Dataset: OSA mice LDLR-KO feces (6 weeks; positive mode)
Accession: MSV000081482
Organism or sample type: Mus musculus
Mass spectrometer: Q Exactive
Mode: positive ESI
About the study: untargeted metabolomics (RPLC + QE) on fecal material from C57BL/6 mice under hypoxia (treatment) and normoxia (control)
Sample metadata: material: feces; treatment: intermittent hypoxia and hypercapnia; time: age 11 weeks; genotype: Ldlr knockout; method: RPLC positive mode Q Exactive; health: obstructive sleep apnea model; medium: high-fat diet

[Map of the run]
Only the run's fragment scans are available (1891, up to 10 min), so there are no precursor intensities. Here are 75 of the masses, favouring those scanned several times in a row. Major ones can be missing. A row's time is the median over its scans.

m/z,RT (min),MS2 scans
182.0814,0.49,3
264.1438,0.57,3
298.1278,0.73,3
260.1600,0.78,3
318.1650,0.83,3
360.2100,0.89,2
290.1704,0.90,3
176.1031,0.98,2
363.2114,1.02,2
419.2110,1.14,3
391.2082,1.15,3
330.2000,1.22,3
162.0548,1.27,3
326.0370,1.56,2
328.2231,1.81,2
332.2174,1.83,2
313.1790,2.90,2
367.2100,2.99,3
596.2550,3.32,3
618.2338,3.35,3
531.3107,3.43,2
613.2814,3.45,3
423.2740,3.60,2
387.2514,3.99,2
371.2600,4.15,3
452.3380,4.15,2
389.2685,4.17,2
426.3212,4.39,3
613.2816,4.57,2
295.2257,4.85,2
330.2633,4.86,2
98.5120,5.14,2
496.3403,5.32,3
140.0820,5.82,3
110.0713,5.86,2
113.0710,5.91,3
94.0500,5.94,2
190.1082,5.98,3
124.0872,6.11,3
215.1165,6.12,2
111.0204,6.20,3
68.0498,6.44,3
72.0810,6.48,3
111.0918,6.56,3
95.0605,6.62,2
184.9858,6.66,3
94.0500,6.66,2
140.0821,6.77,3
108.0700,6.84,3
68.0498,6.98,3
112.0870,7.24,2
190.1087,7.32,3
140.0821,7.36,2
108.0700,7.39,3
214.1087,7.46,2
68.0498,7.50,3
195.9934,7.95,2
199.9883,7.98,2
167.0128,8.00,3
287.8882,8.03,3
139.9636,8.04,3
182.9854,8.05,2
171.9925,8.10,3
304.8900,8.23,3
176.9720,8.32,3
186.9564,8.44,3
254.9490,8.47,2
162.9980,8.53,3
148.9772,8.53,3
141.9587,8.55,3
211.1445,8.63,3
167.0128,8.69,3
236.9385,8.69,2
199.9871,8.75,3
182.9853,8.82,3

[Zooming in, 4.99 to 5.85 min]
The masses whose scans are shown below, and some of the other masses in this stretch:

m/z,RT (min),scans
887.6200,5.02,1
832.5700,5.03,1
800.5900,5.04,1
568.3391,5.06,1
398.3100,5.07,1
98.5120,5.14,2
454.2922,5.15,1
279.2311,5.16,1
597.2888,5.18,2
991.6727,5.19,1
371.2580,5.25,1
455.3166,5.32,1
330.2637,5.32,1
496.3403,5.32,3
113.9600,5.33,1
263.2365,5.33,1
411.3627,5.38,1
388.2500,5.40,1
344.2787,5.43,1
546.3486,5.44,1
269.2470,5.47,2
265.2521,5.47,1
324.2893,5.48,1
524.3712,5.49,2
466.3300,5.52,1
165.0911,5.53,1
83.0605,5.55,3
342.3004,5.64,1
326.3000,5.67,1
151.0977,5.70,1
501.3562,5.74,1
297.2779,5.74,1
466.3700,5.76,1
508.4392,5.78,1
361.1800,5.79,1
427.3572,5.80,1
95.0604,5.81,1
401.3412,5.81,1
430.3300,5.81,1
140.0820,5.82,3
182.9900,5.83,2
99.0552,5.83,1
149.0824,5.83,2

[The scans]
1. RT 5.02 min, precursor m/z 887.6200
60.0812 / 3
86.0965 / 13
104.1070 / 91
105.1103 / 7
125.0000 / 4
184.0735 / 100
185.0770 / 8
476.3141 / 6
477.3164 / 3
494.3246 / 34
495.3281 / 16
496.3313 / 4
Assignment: Fragments with one fitting formula: 104.1070 C5H14NO+, 86.0965 C5H12N+. Commonly read as 104.1070 (choline), though other structures fit.

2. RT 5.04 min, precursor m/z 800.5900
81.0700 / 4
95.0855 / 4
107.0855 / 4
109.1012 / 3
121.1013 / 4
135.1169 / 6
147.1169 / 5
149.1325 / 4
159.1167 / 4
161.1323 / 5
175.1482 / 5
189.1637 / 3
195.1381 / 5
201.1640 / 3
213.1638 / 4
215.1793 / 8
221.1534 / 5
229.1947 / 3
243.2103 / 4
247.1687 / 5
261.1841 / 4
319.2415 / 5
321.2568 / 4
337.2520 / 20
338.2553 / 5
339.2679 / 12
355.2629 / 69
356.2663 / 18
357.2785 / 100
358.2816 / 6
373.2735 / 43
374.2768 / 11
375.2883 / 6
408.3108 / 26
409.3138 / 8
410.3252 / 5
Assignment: Fragments with one fitting formula: 161.1323 C12H17+, 147.1169 C11H15+, 135.1169 C10H15+.

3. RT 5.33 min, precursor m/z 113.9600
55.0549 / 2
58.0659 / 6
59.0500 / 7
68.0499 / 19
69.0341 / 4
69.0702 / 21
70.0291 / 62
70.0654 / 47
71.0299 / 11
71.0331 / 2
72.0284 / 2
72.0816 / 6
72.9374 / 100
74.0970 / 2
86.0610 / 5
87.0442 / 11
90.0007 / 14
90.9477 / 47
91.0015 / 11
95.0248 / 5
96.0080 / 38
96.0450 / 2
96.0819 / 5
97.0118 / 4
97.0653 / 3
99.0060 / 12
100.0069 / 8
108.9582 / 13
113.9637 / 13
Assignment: Not annotated.

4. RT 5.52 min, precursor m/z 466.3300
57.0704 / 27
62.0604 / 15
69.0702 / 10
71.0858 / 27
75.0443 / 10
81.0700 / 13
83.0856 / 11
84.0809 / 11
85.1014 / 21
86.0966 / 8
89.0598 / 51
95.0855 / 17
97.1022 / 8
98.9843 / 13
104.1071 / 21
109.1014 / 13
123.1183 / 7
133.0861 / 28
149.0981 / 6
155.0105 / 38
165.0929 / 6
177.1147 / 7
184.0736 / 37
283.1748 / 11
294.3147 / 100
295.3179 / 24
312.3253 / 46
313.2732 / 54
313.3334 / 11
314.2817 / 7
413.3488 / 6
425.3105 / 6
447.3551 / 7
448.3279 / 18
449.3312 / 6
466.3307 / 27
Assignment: C23H49NO6P+; most likely C23H48NO6P as [M+H]+. No structure assigned. Estimated probability 0.72.
Assigned peaks: 466.3307 = C23H49NO6P+ precursor; 313.2732 = C19H37O3+ loss of C4H12NO3P; 312.3253 = C20H42NO+ loss of C3H7O5P; 294.3147 = C20H40N+ loss of C3H9O6P; 184.0736 = C5H15NO4P+; 155.0105 = C3H8O5P+; 109.1014 = C8H13+; 104.1071 = C5H14NO+; 98.9843 = H4O4P+; 97.1022 = C7H13+; 95.0855 = C7H11+; 86.0966 = C5H12N+; 85.1014 = C6H13+; 84.0809 = C5H10N+; 83.0856 = C6H11+; 81.0700 = C6H9+; 75.0443 = C3H7O2+; 71.0858 = C5H11+; 69.0702 = C5H9+; 62.0604 = C2H8NO+; 57.0704 = C4H9+

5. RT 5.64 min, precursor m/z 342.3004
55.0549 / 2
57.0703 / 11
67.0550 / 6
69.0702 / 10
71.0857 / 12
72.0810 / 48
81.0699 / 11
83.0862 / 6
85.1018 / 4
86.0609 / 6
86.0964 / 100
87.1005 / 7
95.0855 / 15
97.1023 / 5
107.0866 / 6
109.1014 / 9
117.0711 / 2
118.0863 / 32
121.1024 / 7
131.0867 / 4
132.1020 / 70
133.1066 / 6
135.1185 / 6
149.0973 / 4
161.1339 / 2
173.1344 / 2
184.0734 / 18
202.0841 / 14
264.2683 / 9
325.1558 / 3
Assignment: Tentative: Leu-C14:0 (C20H39NO3, [M+H]+), CCCCCCCCCCCCCC(=O)NC(CC(C)C)C(=O)O, or a close isomer. Branching and double-bond position are not determined by this spectrum.
Assigned peaks: 132.1020 = C6H14NO2+; 118.0863 = C5H12NO2+; 109.1014 = C8H13+; 95.0855 = C7H11+; 86.0964 = C5H12N+; 85.1018 = C6H13+; 83.0862 = C6H11+; 81.0699 = C6H9+; 72.0810 = C4H10N+; 71.0857 = C5H11+; 69.0702 = C5H9+; 67.0550 = C5H7+; 57.0703 = C4H9+; 55.0549 = C4H7+

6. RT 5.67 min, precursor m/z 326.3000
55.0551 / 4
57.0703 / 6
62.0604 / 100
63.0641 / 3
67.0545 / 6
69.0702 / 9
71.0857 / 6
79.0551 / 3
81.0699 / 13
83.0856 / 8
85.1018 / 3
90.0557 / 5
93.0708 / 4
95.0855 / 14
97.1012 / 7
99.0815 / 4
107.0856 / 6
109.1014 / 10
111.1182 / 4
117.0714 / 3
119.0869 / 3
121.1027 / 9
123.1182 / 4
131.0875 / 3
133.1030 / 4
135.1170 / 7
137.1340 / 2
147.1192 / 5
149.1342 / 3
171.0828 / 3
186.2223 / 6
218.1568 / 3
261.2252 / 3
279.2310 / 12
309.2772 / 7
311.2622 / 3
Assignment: Fragments with one fitting formula: 109.1014 C8H13+, 107.0856 C8H11+, 97.1012 C7H13+, 95.0855 C7H11+, 83.0856 C6H11+, 81.0699 C6H9+, 71.0857 C5H11+, 69.0702 C5H9+, 67.0545 C5H7+, 62.0604 C2H8NO+, 57.0703 C4H9+.

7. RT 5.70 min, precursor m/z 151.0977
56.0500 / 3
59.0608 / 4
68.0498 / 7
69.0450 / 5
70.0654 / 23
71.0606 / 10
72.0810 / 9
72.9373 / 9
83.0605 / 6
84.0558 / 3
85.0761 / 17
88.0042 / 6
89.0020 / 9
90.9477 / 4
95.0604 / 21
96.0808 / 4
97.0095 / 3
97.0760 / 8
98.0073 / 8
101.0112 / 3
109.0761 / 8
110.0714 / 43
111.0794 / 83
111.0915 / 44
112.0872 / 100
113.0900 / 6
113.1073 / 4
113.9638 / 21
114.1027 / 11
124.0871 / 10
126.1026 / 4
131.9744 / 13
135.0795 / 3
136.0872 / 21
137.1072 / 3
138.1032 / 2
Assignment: Tentative composition C7H11N4+. Estimated probability 0.52.
Assigned peaks: 124.0871 = C6H10N3+ loss of HCN; 112.0872 = C5H10N3+ loss of C2HN; 111.0915 = C6H11N2+ loss of CN2; 110.0714 = C5H8N3+ loss of C2H3N; 109.0761 = C6H9N2+ loss of CH2N2; 97.0760 = C5H9N2+ loss of C2H2N2; 95.0604 = C5H7N2+ loss of C2H4N2; 85.0761 = C4H9N2+ loss of C3H2N2; 83.0605 = C4H7N2+ loss of C3H4N2; 71.0606 = C3H7N2+ loss of C4H4N2; 70.0654 = C4H8N+ loss of C3H3N3; 69.0450 = C3H5N2+ loss of C4H6N2; 68.0498 = C4H6N+ loss of C3H5N3; 59.0608 = C2H7N2+ loss of C5H4N2

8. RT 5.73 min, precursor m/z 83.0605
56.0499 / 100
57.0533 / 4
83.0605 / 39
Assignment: C4H7N2+; most likely C4H6N2 as [M+H]+. No structure assigned. Estimated probability 0.95.
Assigned peaks: 83.0605 = C4H7N2+ precursor; 56.0499 = C3H6N+ loss of HCN
Structure candidates for C4H6N2 [M+H]+, most likely first: Fomepizole, Cc1cn[nH]c1, p=39%; 4-methylimidazole, Cc1cnc[nH]1, p=9%; something else, p=52%

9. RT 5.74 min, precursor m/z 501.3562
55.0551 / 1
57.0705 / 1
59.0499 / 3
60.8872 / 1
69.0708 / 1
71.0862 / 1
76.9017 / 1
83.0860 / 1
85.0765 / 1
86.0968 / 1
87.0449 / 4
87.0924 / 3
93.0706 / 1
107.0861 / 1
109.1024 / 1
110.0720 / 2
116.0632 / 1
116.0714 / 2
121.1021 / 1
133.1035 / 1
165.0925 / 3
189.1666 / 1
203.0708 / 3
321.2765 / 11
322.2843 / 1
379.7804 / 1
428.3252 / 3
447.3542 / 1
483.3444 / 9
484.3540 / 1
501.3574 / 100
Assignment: C29H50NaO5+; most likely C29H50O5 as [M+Na]+. No structure assigned. This scan alone may not settle the call. Estimated probability 0.84.
Assigned peaks: 501.3574 = C29H50NaO5+ precursor; 484.3540 = C29H49NaO4+•; 483.3444 = C29H48NaO4+ loss of H2O; 428.3252 = C26H45NaO3+•; 321.2765 = C19H38NaO2+ loss of C10H12O3; 203.0708 = C12H11O3+; 121.1021 = C9H13+; 107.0861 = C8H11+; 93.0706 = C7H9+; 87.0449 = C4H7O2+; 83.0860 = C6H11+; 71.0862 = C5H11+; 69.0708 = C5H9+; 59.0499 = C3H7O+; 57.0705 = C4H9+; 55.0551 = C4H7+
Structure candidates for C29H50O5 [M+Na]+, most likely first: CC1=C(C)C2(OO)OC(C)(CCCC(C)CCCC(C)CCCC(C)C)CCC23OC3(C)C1=O, p=8%; CC1=C2CCC(C)(CCCC(C)CCCC(C)CCCC(C)C)OC2(OO)C2(C)OC2(C)C1=O, p=6%; CC1=C(CCC(C)(O)CCCC(C)CCCC(C)CCCC(C)C)C(=O)C(CO)=C(CO)C1=O, p=4%; CC1=C(C)C(=O)C2(CCC(C)(CCCC(C)CCCC(C)CCCC(C)CO)O2)C(C)(O)C1=O (in silico), p=4%; something else, p=78%

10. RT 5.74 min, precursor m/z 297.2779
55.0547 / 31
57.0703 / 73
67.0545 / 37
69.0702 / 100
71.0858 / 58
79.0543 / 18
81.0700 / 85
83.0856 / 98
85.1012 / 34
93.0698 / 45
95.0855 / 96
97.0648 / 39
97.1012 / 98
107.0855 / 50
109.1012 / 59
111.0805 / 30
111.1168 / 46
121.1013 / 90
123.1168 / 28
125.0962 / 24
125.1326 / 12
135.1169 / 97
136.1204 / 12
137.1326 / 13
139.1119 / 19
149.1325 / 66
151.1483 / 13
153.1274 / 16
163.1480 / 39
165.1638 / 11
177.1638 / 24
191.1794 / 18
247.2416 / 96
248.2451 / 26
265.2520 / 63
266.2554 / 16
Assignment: Tentatively the lipid FA 18:1 methyl ester (C19H36O2, [M+H]+). Estimated probability 0.65.
Assigned peaks: 265.2520 = C18H33O+ loss of CH4O; 247.2416 = C18H31+; 165.1638 = C12H21+ loss of C7H16O2; 163.1480 = C12H19+; 153.1274 = C10H17O+ loss of C9H20O; 151.1483 = C11H19+ loss of C8H18O2; 149.1325 = C11H17+; 139.1119 = C9H15O+ loss of C10H22O; 137.1326 = C10H17+ loss of C9H20O2; 135.1169 = C10H15+; 125.1326 = C9H17+ loss of C10H20O2; 125.0962 = C8H13O+ loss of C11H24O; 123.1168 = C9H15+ loss of C10H22O2; 121.1013 = C9H13+; 111.1168 = C8H15+ loss of C11H22O2; 111.0805 = C7H11O+ loss of C12H26O; 109.1012 = C8H13+ loss of C11H24O2; 107.0855 = C8H11+; 97.1012 = C7H13+; 97.0648 = C6H9O+; 95.0855 = C7H11+; 93.0698 = C7H9+; 85.1012 = C6H13+; 83.0856 = C6H11+; 81.0700 = C6H9+; 79.0543 = C6H7+; 71.0858 = C5H11+; 69.0702 = C5H9+; 67.0545 = C5H7+; 57.0703 = C4H9+; 55.0547 = C4H7+

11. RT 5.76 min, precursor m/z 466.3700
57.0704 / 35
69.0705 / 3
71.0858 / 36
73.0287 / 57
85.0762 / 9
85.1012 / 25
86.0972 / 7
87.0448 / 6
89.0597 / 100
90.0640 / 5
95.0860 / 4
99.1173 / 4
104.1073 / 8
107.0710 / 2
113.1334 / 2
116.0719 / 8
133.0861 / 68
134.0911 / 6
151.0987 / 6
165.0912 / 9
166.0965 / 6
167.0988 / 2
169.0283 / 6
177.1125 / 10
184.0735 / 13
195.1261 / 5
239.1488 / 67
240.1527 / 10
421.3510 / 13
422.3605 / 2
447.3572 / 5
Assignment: Mass differences fit CH3NO to 421.3510. Fragments with one fitting formula: 104.1073 C5H14NO+, 89.0597 C4H9O2+, 87.0448 C4H7O2+, 86.0972 C5H12N+, 85.1012 C6H13+, 85.0762 C4H9N2+, 73.0287 C3H5O2+, 71.0858 C5H11+, 57.0704 C4H9+. Commonly read as 89.0597 (polyethylene glycol unit), though other structures fit.

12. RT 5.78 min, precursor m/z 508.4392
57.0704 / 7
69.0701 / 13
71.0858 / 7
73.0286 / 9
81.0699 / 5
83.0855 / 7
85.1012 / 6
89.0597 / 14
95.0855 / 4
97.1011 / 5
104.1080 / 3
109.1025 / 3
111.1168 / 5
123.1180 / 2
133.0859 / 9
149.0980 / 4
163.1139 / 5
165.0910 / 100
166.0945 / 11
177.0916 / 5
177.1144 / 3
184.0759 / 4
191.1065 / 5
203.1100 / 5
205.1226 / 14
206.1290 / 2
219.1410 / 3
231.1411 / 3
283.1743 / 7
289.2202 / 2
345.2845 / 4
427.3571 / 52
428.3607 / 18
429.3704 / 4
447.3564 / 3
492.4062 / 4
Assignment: Tentative composition C31H58NO4+. Estimated probability 0.58.
Assigned peaks: 492.4062 = C30H54NO4+ loss of CH4; 427.3571 = C29H47O2+; 205.1226 = C13H17O2+; 191.1065 = C12H15O2+; 177.0916 = C11H13O2+; 165.0910 = C10H13O2+; 111.1168 = C8H15+; 97.1011 = C7H13+; 95.0855 = C7H11+; 85.1012 = C6H13+; 83.0855 = C6H11+; 81.0699 = C6H9+; 73.0286 = C3H5O2+; 71.0858 = C5H11+; 69.0701 = C5H9+; 57.0704 = C4H9+

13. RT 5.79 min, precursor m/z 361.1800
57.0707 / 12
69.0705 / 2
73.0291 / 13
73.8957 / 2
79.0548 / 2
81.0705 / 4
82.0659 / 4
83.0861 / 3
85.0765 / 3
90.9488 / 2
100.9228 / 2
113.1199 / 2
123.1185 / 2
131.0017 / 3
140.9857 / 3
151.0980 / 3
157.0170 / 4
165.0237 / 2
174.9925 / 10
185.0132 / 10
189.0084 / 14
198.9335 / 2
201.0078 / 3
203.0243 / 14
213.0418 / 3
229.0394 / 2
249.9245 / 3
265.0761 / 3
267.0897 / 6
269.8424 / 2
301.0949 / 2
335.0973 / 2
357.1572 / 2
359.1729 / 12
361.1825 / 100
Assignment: Likely iron adduct ion: FeC18H31N3O+. Estimated probability 0.75.

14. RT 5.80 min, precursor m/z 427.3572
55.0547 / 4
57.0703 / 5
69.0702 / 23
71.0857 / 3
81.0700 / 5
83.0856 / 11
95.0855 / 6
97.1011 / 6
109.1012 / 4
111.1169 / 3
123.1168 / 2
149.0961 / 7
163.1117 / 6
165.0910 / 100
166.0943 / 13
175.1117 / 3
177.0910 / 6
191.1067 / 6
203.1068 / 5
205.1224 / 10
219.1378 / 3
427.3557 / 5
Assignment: C29H47O2+; most likely C29H46O2 as [M+H]+. No structure assigned. Estimated probability 0.84. Likely class: Prenol lipids.
Assigned peaks: 427.3557 = C29H47O2+ precursor; 205.1224 = C13H17O2+; 203.1068 = C13H15O2+; 191.1067 = C12H15O2+; 177.0910 = C11H13O2+; 165.0910 = C10H13O2+; 163.1117 = C11H15O+; 149.0961 = C10H13O+; 97.1011 = C7H13+; 95.0855 = C7H11+; 83.0856 = C6H11+; 81.0700 = C6H9+; 69.0702 = C5H9+; 57.0703 = C4H9+
Structure candidates for C29H46O2 [M+H]+, most likely first: CC(C)=CCCC(C)=CCCC(C)CCCC1(C)CCc2c(C)c(O)c(C)c(C)c2O1, p=49%; something else, p=51%

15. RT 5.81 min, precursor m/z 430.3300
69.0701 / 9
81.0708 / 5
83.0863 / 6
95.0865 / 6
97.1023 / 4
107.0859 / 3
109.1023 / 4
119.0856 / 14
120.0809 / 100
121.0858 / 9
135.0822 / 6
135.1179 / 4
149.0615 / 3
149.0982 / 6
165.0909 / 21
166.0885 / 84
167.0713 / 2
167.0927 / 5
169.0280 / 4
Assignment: Tentatively the lipid FA 18:1 amide of phenylalanine (C27H43NO3, [M+H]+). Estimated probability 0.52.
Assigned peaks: 165.0909 = C10H13O2+; 120.0809 = C8H10N+; 119.0856 = C9H11+; 95.0865 = C7H11+; 83.0863 = C6H11+; 81.0708 = C6H9+; 69.0701 = C5H9+

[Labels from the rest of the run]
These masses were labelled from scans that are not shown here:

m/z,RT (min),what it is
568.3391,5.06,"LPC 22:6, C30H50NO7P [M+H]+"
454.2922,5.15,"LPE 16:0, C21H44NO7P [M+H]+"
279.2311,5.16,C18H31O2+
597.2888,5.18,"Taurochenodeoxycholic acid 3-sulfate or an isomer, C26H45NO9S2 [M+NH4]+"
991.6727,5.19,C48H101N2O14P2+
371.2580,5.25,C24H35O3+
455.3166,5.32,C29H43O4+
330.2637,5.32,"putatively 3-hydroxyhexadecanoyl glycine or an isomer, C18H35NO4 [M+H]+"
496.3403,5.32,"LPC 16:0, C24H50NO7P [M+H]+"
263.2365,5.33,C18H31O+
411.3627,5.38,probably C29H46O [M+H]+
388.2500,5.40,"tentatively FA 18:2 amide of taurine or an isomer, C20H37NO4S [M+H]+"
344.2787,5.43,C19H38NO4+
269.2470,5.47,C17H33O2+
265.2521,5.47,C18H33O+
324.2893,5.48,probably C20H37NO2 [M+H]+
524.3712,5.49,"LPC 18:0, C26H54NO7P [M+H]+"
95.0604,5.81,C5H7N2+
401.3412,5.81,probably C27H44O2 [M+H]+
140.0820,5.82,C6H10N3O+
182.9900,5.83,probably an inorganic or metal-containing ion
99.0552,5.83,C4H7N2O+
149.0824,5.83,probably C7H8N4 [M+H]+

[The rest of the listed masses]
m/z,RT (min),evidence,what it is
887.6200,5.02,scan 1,no label
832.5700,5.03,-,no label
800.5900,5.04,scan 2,no label
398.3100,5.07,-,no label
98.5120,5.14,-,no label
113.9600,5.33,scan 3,no label
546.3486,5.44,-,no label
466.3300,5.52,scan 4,probably C23H48NO6P [M+H]+
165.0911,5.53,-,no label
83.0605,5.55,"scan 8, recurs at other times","probably C4H6N2 [M+H]+ (perhaps background, or a peak's tail)"
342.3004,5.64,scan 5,"tentatively Leu-C14:0 or an isomer, C20H39NO3 [M+H]+"
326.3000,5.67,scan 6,no label
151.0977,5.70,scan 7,tentatively C7H11N4+
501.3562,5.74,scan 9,probably C29H50O5 [M+Na]+
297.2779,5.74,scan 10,"tentatively FA 18:1 methyl ester, C19H36O2 [M+H]+"
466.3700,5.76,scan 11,no label
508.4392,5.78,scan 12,tentatively C31H58NO4+
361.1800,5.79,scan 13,probably an iron adduct ion
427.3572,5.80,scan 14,probably C29H46O2 [M+H]+
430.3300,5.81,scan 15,"tentatively FA 18:1 amide of phenylalanine, C27H43NO3 [M+H]+"